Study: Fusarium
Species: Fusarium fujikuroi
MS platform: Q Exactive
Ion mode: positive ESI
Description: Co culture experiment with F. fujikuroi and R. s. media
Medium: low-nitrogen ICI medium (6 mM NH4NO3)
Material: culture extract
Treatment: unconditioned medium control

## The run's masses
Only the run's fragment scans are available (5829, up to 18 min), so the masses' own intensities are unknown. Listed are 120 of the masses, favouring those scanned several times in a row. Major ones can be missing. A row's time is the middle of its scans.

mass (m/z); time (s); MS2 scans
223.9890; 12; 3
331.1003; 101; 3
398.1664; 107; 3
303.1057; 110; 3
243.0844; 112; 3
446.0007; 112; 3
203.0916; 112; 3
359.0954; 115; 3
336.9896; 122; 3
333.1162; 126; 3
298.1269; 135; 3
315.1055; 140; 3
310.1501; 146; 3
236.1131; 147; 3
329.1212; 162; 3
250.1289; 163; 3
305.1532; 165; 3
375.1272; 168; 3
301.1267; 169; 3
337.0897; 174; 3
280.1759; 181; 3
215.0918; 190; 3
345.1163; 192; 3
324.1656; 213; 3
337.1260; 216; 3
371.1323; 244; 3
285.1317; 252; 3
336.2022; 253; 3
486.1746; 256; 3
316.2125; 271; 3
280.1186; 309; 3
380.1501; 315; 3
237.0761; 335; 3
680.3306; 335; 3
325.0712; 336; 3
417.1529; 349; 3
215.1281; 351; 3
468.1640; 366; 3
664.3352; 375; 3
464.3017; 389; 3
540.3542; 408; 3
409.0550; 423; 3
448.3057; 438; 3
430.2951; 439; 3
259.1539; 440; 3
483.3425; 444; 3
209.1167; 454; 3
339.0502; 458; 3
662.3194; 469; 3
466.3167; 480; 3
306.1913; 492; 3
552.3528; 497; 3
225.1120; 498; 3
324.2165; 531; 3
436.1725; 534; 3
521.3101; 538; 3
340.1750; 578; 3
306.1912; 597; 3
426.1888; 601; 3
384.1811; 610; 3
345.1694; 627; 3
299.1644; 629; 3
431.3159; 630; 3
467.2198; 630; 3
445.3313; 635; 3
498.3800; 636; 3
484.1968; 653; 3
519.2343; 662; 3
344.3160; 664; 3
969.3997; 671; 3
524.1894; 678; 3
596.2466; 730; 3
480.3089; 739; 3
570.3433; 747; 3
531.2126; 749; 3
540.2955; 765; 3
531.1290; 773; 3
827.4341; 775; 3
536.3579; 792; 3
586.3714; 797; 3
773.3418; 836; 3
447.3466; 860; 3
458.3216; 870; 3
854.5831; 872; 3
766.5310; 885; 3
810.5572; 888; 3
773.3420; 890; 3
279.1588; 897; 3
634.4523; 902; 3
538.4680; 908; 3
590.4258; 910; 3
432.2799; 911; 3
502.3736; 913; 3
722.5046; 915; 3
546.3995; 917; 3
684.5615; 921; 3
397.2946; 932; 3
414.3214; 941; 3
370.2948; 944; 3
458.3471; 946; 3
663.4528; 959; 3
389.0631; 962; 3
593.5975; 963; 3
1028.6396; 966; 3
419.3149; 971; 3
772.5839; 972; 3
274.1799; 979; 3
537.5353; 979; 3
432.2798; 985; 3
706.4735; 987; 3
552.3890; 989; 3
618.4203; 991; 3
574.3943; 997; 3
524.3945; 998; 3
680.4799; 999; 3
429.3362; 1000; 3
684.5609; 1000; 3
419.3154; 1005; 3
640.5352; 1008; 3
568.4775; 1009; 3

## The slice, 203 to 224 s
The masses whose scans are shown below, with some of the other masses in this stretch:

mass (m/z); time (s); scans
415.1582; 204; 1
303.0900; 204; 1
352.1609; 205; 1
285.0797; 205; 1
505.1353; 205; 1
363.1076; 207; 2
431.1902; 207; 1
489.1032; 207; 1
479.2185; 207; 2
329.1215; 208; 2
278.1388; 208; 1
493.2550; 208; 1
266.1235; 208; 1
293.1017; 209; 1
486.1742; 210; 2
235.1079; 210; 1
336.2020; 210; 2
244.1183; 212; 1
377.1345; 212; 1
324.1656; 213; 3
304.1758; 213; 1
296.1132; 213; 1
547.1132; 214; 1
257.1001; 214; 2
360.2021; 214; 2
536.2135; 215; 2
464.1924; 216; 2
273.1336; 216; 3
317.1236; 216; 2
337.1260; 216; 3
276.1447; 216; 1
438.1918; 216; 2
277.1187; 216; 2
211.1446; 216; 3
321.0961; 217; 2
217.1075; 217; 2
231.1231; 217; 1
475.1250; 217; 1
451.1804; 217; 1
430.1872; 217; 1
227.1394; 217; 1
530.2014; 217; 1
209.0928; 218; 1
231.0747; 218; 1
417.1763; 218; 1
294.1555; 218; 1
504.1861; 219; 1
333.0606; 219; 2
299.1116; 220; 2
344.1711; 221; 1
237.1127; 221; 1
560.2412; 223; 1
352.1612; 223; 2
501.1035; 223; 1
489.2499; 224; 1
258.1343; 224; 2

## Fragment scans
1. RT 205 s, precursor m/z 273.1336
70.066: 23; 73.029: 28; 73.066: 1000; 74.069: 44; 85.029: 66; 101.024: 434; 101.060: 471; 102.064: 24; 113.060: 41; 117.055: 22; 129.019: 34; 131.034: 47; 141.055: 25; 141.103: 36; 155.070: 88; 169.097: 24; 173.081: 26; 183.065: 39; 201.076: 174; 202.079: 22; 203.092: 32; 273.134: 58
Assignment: Ranked ion formulas (unconfirmed): C13H21O6+, score 0.80. If right, neutral C13H20O6, [M+H]+. Under C13H21O6+: fragments: 201.076 C9H13O5+, 155.070 C8H11O3+, 131.034 C5H7O4+, 113.060 C6H9O2+, 101.060 C5H9O2+, 101.024 C4H5O3+, 85.029 C4H5O2+, 73.066 C4H9O+.

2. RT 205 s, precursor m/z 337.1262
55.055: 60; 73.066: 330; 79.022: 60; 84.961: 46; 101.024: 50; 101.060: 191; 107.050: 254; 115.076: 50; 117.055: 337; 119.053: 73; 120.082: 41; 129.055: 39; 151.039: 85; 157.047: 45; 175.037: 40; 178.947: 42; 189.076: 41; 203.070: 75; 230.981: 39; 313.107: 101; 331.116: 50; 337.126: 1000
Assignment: Small ions: 129.055 C6H9O3+, 120.082 C8H10N+, 117.055 C5H9O3+, 107.050 C7H7O+, 101.060 C5H9O2+, 101.024 C4H5O3+, 73.066 C4H9O+.

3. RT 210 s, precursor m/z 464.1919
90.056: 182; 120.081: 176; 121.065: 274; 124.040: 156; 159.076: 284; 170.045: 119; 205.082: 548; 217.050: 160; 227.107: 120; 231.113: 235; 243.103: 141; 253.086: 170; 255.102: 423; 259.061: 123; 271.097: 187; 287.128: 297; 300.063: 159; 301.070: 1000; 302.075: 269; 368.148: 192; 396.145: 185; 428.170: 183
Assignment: Small ions: 159.076 C6H11N2O3+, 124.040 C6H6NO2+, 121.065 C8H9O+, 120.081 C8H10N+, 90.056 C3H8NO2+. Commonly read as 120.081 (phenylalanine immonium), though other structures fit. Ranked ion formulas (unconfirmed): C24H26N5O5+, score 0.16.

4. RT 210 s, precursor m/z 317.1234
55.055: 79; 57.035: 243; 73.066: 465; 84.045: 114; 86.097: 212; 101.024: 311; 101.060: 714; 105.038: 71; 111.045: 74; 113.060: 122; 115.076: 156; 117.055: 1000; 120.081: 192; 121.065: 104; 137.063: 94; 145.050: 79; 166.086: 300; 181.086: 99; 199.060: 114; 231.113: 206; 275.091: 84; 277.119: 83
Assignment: Small ions: 121.065 C8H9O+, 120.081 C8H10N+, 117.055 C5H9O3+, 115.076 C6H11O2+, 113.060 C6H9O2+, 111.045 C6H7O2+, 101.060 C5H9O2+, 101.024 C4H5O3+, 86.097 C5H12N+, 84.045 C4H6NO+, 73.066 C4H9O+. Commonly read as 120.081 (phenylalanine immonium), 86.097 (leucine or isoleucine immonium), though other structures fit.

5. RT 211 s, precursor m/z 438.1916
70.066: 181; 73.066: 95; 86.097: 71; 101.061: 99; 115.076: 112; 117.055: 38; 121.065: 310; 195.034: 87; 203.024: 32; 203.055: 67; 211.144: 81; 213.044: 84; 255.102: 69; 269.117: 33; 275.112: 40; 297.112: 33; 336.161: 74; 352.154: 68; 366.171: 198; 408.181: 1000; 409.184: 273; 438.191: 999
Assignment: Ranked ion formulas (unconfirmed): C25H28NO6+, score 0.71. If right, neutral C25H27NO6, [M+H]+. Under C25H28NO6+: assigned ions: 408.181 C24H26NO5+, 366.171 C22H24NO4+, 352.154 C21H22NO4+, 336.161 C21H22NO3+, 255.102 C16H15O3+, 203.055 C8H11O6+, 121.065 C8H9O+, 115.076 C6H11O2+, 101.061 C5H9O2+, 86.097 C5H12N+, 73.066 C4H9O+, 70.066 C4H8N+.

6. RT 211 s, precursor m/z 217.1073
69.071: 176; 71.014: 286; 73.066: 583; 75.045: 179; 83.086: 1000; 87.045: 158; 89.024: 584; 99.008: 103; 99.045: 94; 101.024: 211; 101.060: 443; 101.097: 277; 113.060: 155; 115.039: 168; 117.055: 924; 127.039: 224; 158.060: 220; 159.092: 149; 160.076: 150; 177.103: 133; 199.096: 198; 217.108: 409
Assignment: Ion formula probably C10H17O5+. The call may need more than this one scan. Estimated probability 0.69.
Peaks: m/z 69.071 C5H9+; m/z 71.014 C3H3O2+; m/z 73.066 C4H9O+; m/z 75.045 C3H7O2+; m/z 83.086 C6H11+; m/z 87.045 C4H7O2+; m/z 89.024 C3H5O3+; m/z 99.008 C4H3O3+; m/z 99.045 C5H7O2+; m/z 101.024 C4H5O3+; m/z 101.060 C5H9O2+; m/z 101.097 C6H13O+; m/z 113.060 C6H9O2+; m/z 115.039 C5H7O3+; m/z 117.055 C5H9O3+; m/z 127.039 C6H7O3+ (loss of C4H10O2); m/z 199.096 C10H15O4+ (loss of H2O); m/z 217.108 C10H17O5+ precursor

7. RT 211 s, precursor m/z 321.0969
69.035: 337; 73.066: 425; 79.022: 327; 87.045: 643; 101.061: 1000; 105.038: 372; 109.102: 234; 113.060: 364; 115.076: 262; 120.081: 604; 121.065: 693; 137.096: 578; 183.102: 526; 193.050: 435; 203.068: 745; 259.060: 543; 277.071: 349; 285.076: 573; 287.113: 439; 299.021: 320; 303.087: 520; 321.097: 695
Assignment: Precursor loses H2O to 303.087, 2 H2O to 285.076. Small ions: 137.096 C9H13O+, 121.065 C8H9O+, 120.081 C8H10N+, 115.076 C6H11O2+, 113.060 C6H9O2+, 109.102 C8H13+, 101.061 C5H9O2+, 87.045 C4H7O2+. Commonly read as 120.081 (phenylalanine immonium), though other structures fit.

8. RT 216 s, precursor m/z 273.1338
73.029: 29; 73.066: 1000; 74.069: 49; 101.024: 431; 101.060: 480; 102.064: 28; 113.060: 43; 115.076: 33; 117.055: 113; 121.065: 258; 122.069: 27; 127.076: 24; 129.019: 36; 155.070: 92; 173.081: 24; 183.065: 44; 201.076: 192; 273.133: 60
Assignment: Ranked ion formulas (unconfirmed): C13H21O6+, score 0.64. If right, neutral C13H20O6, [M+H]+. Under C13H21O6+: fragments: 201.076 C9H13O5+, 183.065 C9H11O4+, 155.070 C8H11O3+, 121.065 C8H9O+, 117.055 C5H9O3+, 113.060 C6H9O2+, 101.060 C5H9O2+, 101.024 C4H5O3+, 73.066 C4H9O+.

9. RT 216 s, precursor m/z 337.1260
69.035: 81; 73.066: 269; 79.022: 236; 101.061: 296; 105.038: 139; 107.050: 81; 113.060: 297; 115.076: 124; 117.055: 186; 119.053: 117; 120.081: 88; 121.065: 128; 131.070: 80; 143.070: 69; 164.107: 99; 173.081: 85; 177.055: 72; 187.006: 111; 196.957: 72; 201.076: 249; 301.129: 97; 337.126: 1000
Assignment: Small ions: 121.065 C8H9O+, 120.081 C8H10N+, 117.055 C5H9O3+, 115.076 C6H11O2+, 113.060 C6H9O2+, 107.050 C7H7O+, 101.061 C5H9O2+. Commonly read as 120.081 (phenylalanine immonium), though other structures fit.

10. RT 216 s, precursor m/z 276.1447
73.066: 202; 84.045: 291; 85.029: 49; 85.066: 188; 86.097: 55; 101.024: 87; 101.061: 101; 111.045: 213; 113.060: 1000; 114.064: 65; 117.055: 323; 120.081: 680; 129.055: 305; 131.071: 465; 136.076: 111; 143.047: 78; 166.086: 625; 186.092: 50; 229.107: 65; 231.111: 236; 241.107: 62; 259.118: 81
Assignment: Ion formula probably C12H22NO6+. Estimated probability 0.60.
Peaks: m/z 73.066 C4H9O+; m/z 84.045 C4H6NO+; m/z 85.029 C4H5O2+; m/z 85.066 C5H9O+; m/z 86.097 C5H12N+; m/z 101.024 C4H5O3+; m/z 101.061 C5H9O2+; m/z 111.045 C6H7O2+; m/z 113.060 C6H9O2+; m/z 117.055 C5H9O3+; m/z 120.081 C8H10N+; m/z 129.055 C6H9O3+; m/z 131.071 C6H11O3+; m/z 136.076 C8H10NO+; m/z 166.086 C9H12NO2+; m/z 186.092 C12H12NO+; m/z 229.107 C11H17O5+ (loss of CH5NO); m/z 241.107 C12H17O5+ (loss of H2O + NH3); m/z 259.118 C12H19O6+ (loss of NH3)

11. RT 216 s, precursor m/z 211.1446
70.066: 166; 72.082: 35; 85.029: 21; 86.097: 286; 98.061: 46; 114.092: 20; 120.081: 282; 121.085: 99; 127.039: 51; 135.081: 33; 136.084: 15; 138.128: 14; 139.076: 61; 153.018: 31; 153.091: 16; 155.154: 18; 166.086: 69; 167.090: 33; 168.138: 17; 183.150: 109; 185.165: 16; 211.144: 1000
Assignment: Likely Cyclo(proline-leucine), CC(C)CC1NC(=O)C2CCCN2C1=O or a close isomer (C11H18N2O2, [M+H]+). Estimated probability 0.80. Likely class: Carboxylic acids and derivatives.
Chance of each structure for C11H18N2O2 [M+H]+: Cyclo(proline-leucine), CC(C)CC1NC(=O)C2CCCN2C1=O, p=44%; other, p=56%
Peaks: m/z 70.066 C4H8N+; m/z 72.082 C4H10N+; m/z 85.029 C4H5O2+; m/z 86.097 C5H12N+; m/z 98.061 C5H8NO+; m/z 114.092 C6H12NO+ (loss of C5H7NO); m/z 120.081 C8H10N+ (loss of C3H9NO2); m/z 135.081 C9H11O+ (loss of C2H8N2O); m/z 138.128 C9H16N+ (loss of C2H3NO2); m/z 139.076 C8H11O2+ (loss of C3H8N2); m/z 153.091 C9H13O2+ (loss of C2H6N2); m/z 155.154 C9H19N2+ (loss of C2O2); m/z 166.086 C9H12NO2+ (loss of C2H7N); m/z 168.138 C10H18NO+ (loss of HNCO); m/z 183.150 C10H19N2O+ (loss of CO); m/z 211.144 C11H19N2O2+ precursor

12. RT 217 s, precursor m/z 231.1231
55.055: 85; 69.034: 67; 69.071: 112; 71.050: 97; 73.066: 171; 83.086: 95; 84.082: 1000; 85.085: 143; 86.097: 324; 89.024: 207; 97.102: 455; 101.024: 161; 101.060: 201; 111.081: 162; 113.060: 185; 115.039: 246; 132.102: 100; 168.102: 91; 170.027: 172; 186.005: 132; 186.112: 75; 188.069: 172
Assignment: Precursor loses C6H10O5 to 69.071. Small ions: 115.039 C5H7O3+, 113.060 C6H9O2+, 111.081 C7H11O+, 101.060 C5H9O2+, 101.024 C4H5O3+, 97.102 C7H13+, 89.024 C3H5O3+, 86.097 C5H12N+, 84.082 C5H10N+, 83.086 C6H11+, 73.066 C4H9O+, 69.071 C5H9+, 69.034 C4H5O+. Commonly read as 86.097 (leucine or isoleucine immonium), 84.082 (lysine or pipecolate immonium), though other structures fit.

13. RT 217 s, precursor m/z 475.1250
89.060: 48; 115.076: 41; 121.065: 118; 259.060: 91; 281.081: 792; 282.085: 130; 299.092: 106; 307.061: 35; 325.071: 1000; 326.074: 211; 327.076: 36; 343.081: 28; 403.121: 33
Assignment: Precursor loses C6H8O6 to 299.092. Small ions: 121.065 C8H9O+.

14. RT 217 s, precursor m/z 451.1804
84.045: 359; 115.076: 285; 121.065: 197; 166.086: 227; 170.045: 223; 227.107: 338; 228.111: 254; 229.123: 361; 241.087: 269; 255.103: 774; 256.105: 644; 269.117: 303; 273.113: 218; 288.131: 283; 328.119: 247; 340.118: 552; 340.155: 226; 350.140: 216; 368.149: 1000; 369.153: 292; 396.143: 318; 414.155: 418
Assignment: Small ions: 121.065 C8H9O+, 115.076 C6H11O2+, 84.045 C4H6NO+. Commonly read as 84.045 (glutamate or glutamine fragment), though other structures fit.

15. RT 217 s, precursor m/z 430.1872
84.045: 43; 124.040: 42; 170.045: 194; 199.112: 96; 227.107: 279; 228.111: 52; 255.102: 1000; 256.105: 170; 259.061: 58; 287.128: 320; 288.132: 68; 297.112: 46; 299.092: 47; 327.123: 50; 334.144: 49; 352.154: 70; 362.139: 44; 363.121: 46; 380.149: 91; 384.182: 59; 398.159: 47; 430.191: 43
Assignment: Likely formula C23H27NO7 ([M+H]+, ion C23H28NO7+). Estimated probability 0.82.
Peaks: m/z 84.045 C4H6NO+; m/z 124.040 C6H6NO2+; m/z 170.045 C7H8NO4+; m/z 199.112 C14H15O+; m/z 227.107 C15H15O2+; m/z 255.102 C16H15O3+; m/z 259.061 C14H11O5+; m/z 287.128 C17H19O4+; m/z 297.112 C18H17O4+; m/z 299.092 C17H15O5+; m/z 327.123 C19H19O5+; m/z 334.144 C21H20NO3+; m/z 352.154 C21H22NO4+ (loss of C2H6O3); m/z 362.139 C22H20NO4+; m/z 380.149 C22H22NO5+; m/z 384.182 C22H26NO5+ (loss of CH2O2); m/z 398.159 C22H24NO6+ (loss of CH4O); m/z 430.191 C23H28NO7+ precursor

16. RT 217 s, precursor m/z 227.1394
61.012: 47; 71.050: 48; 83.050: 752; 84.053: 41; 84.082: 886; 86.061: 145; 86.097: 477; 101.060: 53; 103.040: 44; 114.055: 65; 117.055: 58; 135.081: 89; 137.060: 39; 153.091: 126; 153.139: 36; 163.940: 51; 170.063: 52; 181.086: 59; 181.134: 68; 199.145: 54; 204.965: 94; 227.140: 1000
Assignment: Likely formula C11H18N2O3 ([M+H]+, ion C11H19N2O3+). Estimated probability 0.77. Likely class: Carboxylic acids and derivatives.
Peaks: m/z 71.050 C4H7O+; m/z 83.050 C5H7O+; m/z 84.082 C5H10N+; m/z 86.061 C4H8NO+; m/z 86.097 C5H12N+; m/z 101.060 C5H9O2+; m/z 103.040 C4H7O3+; m/z 114.055 C5H8NO2+; m/z 117.055 C5H9O3+; m/z 135.081 C9H11O+ (loss of C2H8N2O2); m/z 137.060 C8H9O2+ (loss of C3H10N2O); m/z 153.091 C9H13O2+ (loss of C2H6N2O); m/z 153.139 C9H17N2+ (loss of C2H2O3); m/z 181.086 C10H13O3+ (loss of CH6N2); m/z 181.134 C10H17N2O+ (loss of CH2O2); m/z 199.145 C10H19N2O2+ (loss of CO); m/z 227.140 C11H19N2O3+ precursor

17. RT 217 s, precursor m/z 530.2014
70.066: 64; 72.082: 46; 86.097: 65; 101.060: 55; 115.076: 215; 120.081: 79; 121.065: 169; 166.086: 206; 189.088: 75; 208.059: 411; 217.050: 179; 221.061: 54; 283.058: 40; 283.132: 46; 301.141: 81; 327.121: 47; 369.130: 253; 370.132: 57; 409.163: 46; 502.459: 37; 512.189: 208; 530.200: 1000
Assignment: Small ions: 121.065 C8H9O+, 120.081 C8H10N+, 115.076 C6H11O2+, 101.060 C5H9O2+, 86.097 C5H12N+, 70.066 C4H8N+. Commonly read as 120.081 (phenylalanine immonium), 86.097 (leucine or isoleucine immonium), 70.066 (proline immonium), though other structures fit. Ranked ion formulas (unconfirmed): C25H33NNaO10+, score 0.15.

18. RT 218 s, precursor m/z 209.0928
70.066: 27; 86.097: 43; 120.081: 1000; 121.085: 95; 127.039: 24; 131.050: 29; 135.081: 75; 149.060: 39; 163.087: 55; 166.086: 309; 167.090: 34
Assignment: Ion formula C10H13N2O3+; adduct and structure open. Estimated probability 1.00. Likely class: Carboxylic acids and derivatives.
Peaks: m/z 120.081 C8H10N+ (loss of C2H3NO3); m/z 135.081 C9H11O+ (loss of CH2N2O2); m/z 163.087 C9H11N2O+ (loss of CH2O2); m/z 166.086 C9H12NO2+ (loss of HNCO)

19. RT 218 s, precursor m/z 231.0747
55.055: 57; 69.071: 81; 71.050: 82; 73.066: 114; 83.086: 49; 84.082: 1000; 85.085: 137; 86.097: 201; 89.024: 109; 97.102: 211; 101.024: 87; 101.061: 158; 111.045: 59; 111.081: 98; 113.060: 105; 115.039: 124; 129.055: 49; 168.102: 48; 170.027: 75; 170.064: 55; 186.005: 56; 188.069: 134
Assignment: Tentatively N-carbamoylphenylalanine, NC(=O)NC(Cc1ccccc1)C(=O)O (C10H12N2O3, [M+Na]+). Estimated probability 0.64. Likely class: Carboxylic acids and derivatives. This ion alone may not settle the call.
Peaks: m/z 55.055 C4H7+; m/z 69.071 C5H9+; m/z 71.050 C4H7O+; m/z 73.066 C4H9O+; m/z 83.086 C6H11+; m/z 84.082 C5H10N+; m/z 89.024 C3H5O3+; m/z 101.024 C4H5O3+; m/z 101.061 C5H9O2+; m/z 111.045 C6H7O2+; m/z 111.081 C7H11O+; m/z 113.060 C6H9O2+; m/z 115.039 C5H7O3+; m/z 129.055 C6H9O3+; m/z 188.069 C9H11NNaO2+ (loss of HNCO)

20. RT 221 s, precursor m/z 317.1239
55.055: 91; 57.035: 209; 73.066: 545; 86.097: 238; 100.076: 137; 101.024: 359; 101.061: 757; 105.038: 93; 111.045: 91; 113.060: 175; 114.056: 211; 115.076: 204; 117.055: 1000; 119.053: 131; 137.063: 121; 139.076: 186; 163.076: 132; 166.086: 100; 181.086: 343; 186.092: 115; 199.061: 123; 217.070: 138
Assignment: Small ions: 117.055 C5H9O3+, 115.076 C6H11O2+, 114.056 C5H8NO2+, 113.060 C6H9O2+, 111.045 C6H7O2+, 101.061 C5H9O2+, 101.024 C4H5O3+, 100.076 C5H10NO+, 86.097 C5H12N+, 73.066 C4H9O+. Commonly read as 86.097 (leucine or isoleucine immonium), though other structures fit. Ranked ion formulas (unconfirmed): C15H17N4O4+, score 0.21.

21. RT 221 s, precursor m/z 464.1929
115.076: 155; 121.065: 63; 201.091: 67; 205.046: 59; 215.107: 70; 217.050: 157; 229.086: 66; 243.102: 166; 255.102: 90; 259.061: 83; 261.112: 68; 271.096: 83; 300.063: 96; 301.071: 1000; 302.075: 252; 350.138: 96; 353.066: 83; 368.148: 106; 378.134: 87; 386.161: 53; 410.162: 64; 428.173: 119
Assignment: Precursor loses 2 H2O to 428.173. Small ions: 121.065 C8H9O+, 115.076 C6H11O2+.

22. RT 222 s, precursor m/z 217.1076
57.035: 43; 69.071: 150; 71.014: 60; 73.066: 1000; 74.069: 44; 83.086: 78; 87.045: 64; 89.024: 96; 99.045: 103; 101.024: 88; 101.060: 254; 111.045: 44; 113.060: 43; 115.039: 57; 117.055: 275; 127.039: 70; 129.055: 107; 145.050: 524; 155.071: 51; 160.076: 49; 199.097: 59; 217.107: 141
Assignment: Ion formula probably C10H17O5+. The call may need more than this one scan. Estimated probability 0.55.
Peaks: m/z 57.035 C3H5O+; m/z 69.071 C5H9+; m/z 71.014 C3H3O2+; m/z 73.066 C4H9O+; m/z 83.086 C6H11+; m/z 87.045 C4H7O2+; m/z 89.024 C3H5O3+; m/z 99.045 C5H7O2+; m/z 101.024 C4H5O3+; m/z 101.060 C5H9O2+; m/z 111.045 C6H7O2+; m/z 113.060 C6H9O2+; m/z 115.039 C5H7O3+; m/z 117.055 C5H9O3+; m/z 127.039 C6H7O3+ (loss of C4H10O2); m/z 129.055 C6H9O3+ (loss of C4H8O2); m/z 145.050 C6H9O4+ (loss of C4H8O); m/z 155.071 C8H11O3+ (loss of C2H6O2); m/z 199.097 C10H15O4+ (loss of H2O); m/z 217.107 C10H17O5+ precursor

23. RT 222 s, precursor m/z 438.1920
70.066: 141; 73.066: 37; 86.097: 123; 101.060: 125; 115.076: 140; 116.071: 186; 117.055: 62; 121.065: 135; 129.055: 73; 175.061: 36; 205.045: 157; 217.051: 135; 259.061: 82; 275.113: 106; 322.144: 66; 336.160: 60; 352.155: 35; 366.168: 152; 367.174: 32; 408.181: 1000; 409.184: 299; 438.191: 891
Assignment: Small ions: 129.055 C6H9O3+, 121.065 C8H9O+, 117.055 C5H9O3+, 116.071 C5H10NO2+, 115.076 C6H11O2+, 101.060 C5H9O2+, 86.097 C5H12N+, 70.066 C4H8N+.

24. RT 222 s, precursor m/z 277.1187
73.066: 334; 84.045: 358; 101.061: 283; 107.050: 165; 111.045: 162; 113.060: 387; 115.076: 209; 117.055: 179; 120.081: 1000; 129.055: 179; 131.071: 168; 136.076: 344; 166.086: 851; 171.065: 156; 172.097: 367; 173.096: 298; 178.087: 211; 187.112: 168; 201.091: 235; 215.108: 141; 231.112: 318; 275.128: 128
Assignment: Ion formula probably C14H17N2O4+. Estimated probability 0.61. Likely class: Carboxylic acids and derivatives.
Peaks: m/z 73.066 C4H9O+; m/z 84.045 C4H6NO+; m/z 101.061 C5H9O2+; m/z 107.050 C7H7O+; m/z 111.045 C6H7O2+; m/z 113.060 C6H9O2+; m/z 115.076 C6H11O2+; m/z 117.055 C5H9O3+; m/z 120.081 C8H10N+; m/z 129.055 C6H9O3+; m/z 131.071 C6H11O3+; m/z 136.076 C8H10NO+; m/z 166.086 C9H12NO2+; m/z 171.065 C8H11O4+; m/z 172.097 C8H14NO3+; m/z 173.096 C12H13O+; m/z 178.087 C10H12NO2+ (loss of C4H5NO2); m/z 187.112 C13H15O+ (loss of CH2N2O3); m/z 201.091 C13H13O2+ (loss of CH4N2O2)

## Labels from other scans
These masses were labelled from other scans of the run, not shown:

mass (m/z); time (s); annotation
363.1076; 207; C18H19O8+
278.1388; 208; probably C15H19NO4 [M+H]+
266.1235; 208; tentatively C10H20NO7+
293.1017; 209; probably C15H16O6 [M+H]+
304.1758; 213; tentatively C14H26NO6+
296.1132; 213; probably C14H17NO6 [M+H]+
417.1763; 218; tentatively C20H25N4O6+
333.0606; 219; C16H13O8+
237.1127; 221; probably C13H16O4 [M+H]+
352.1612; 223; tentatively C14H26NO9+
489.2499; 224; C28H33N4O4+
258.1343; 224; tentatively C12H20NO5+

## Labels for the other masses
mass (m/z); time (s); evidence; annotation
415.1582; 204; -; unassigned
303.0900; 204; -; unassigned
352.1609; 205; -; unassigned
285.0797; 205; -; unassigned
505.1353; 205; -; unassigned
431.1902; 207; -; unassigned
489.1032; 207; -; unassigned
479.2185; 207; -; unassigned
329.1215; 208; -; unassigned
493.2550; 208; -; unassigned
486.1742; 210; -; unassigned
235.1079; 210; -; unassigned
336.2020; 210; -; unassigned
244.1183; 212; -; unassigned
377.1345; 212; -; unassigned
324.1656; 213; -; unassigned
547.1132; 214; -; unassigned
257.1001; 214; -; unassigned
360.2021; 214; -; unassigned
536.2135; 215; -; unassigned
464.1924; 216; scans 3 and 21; unassigned
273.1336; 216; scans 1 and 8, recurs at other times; unassigned (perhaps background, or a peak's tail)
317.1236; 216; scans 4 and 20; unassigned
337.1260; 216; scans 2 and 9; unassigned
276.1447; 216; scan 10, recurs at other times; tentatively C12H22NO6+ (perhaps background, or a peak's tail)
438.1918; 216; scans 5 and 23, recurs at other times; unassigned (perhaps background, or a peak's tail)
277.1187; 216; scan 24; tentatively C14H17N2O4+
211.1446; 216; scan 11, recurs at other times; likely Cyclo(proline-leucine) or an isomer, C11H18N2O2 [M+H]+ (perhaps background, or a peak's tail)
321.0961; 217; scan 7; unassigned
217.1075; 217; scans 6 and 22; tentatively C10H17O5+
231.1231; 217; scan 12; unassigned
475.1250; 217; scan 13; unassigned
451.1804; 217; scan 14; unassigned
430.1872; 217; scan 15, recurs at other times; probably C23H27NO7 [M+H]+ (perhaps background, or a peak's tail)
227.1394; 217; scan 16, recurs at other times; probably C11H18N2O3 [M+H]+ (perhaps background, or a peak's tail)
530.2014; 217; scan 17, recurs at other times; unassigned (perhaps background, or a peak's tail)
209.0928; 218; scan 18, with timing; probably [M+H]+ of the molecule that gives 231.0747 (tentatively N-carbamoylphenylalanine)
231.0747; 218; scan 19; tentatively N-carbamoylphenylalanine, C10H12N2O3 [M+Na]+
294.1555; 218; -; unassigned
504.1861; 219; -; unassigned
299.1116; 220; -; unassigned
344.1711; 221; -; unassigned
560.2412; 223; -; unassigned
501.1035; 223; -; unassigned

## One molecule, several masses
- At 218 s, 2 masses probably come from one molecule, tentatively N-carbamoylphenylalanine (C10H12N2O3): 231.0747 [M+Na]+ and 209.0928 [M+H]+.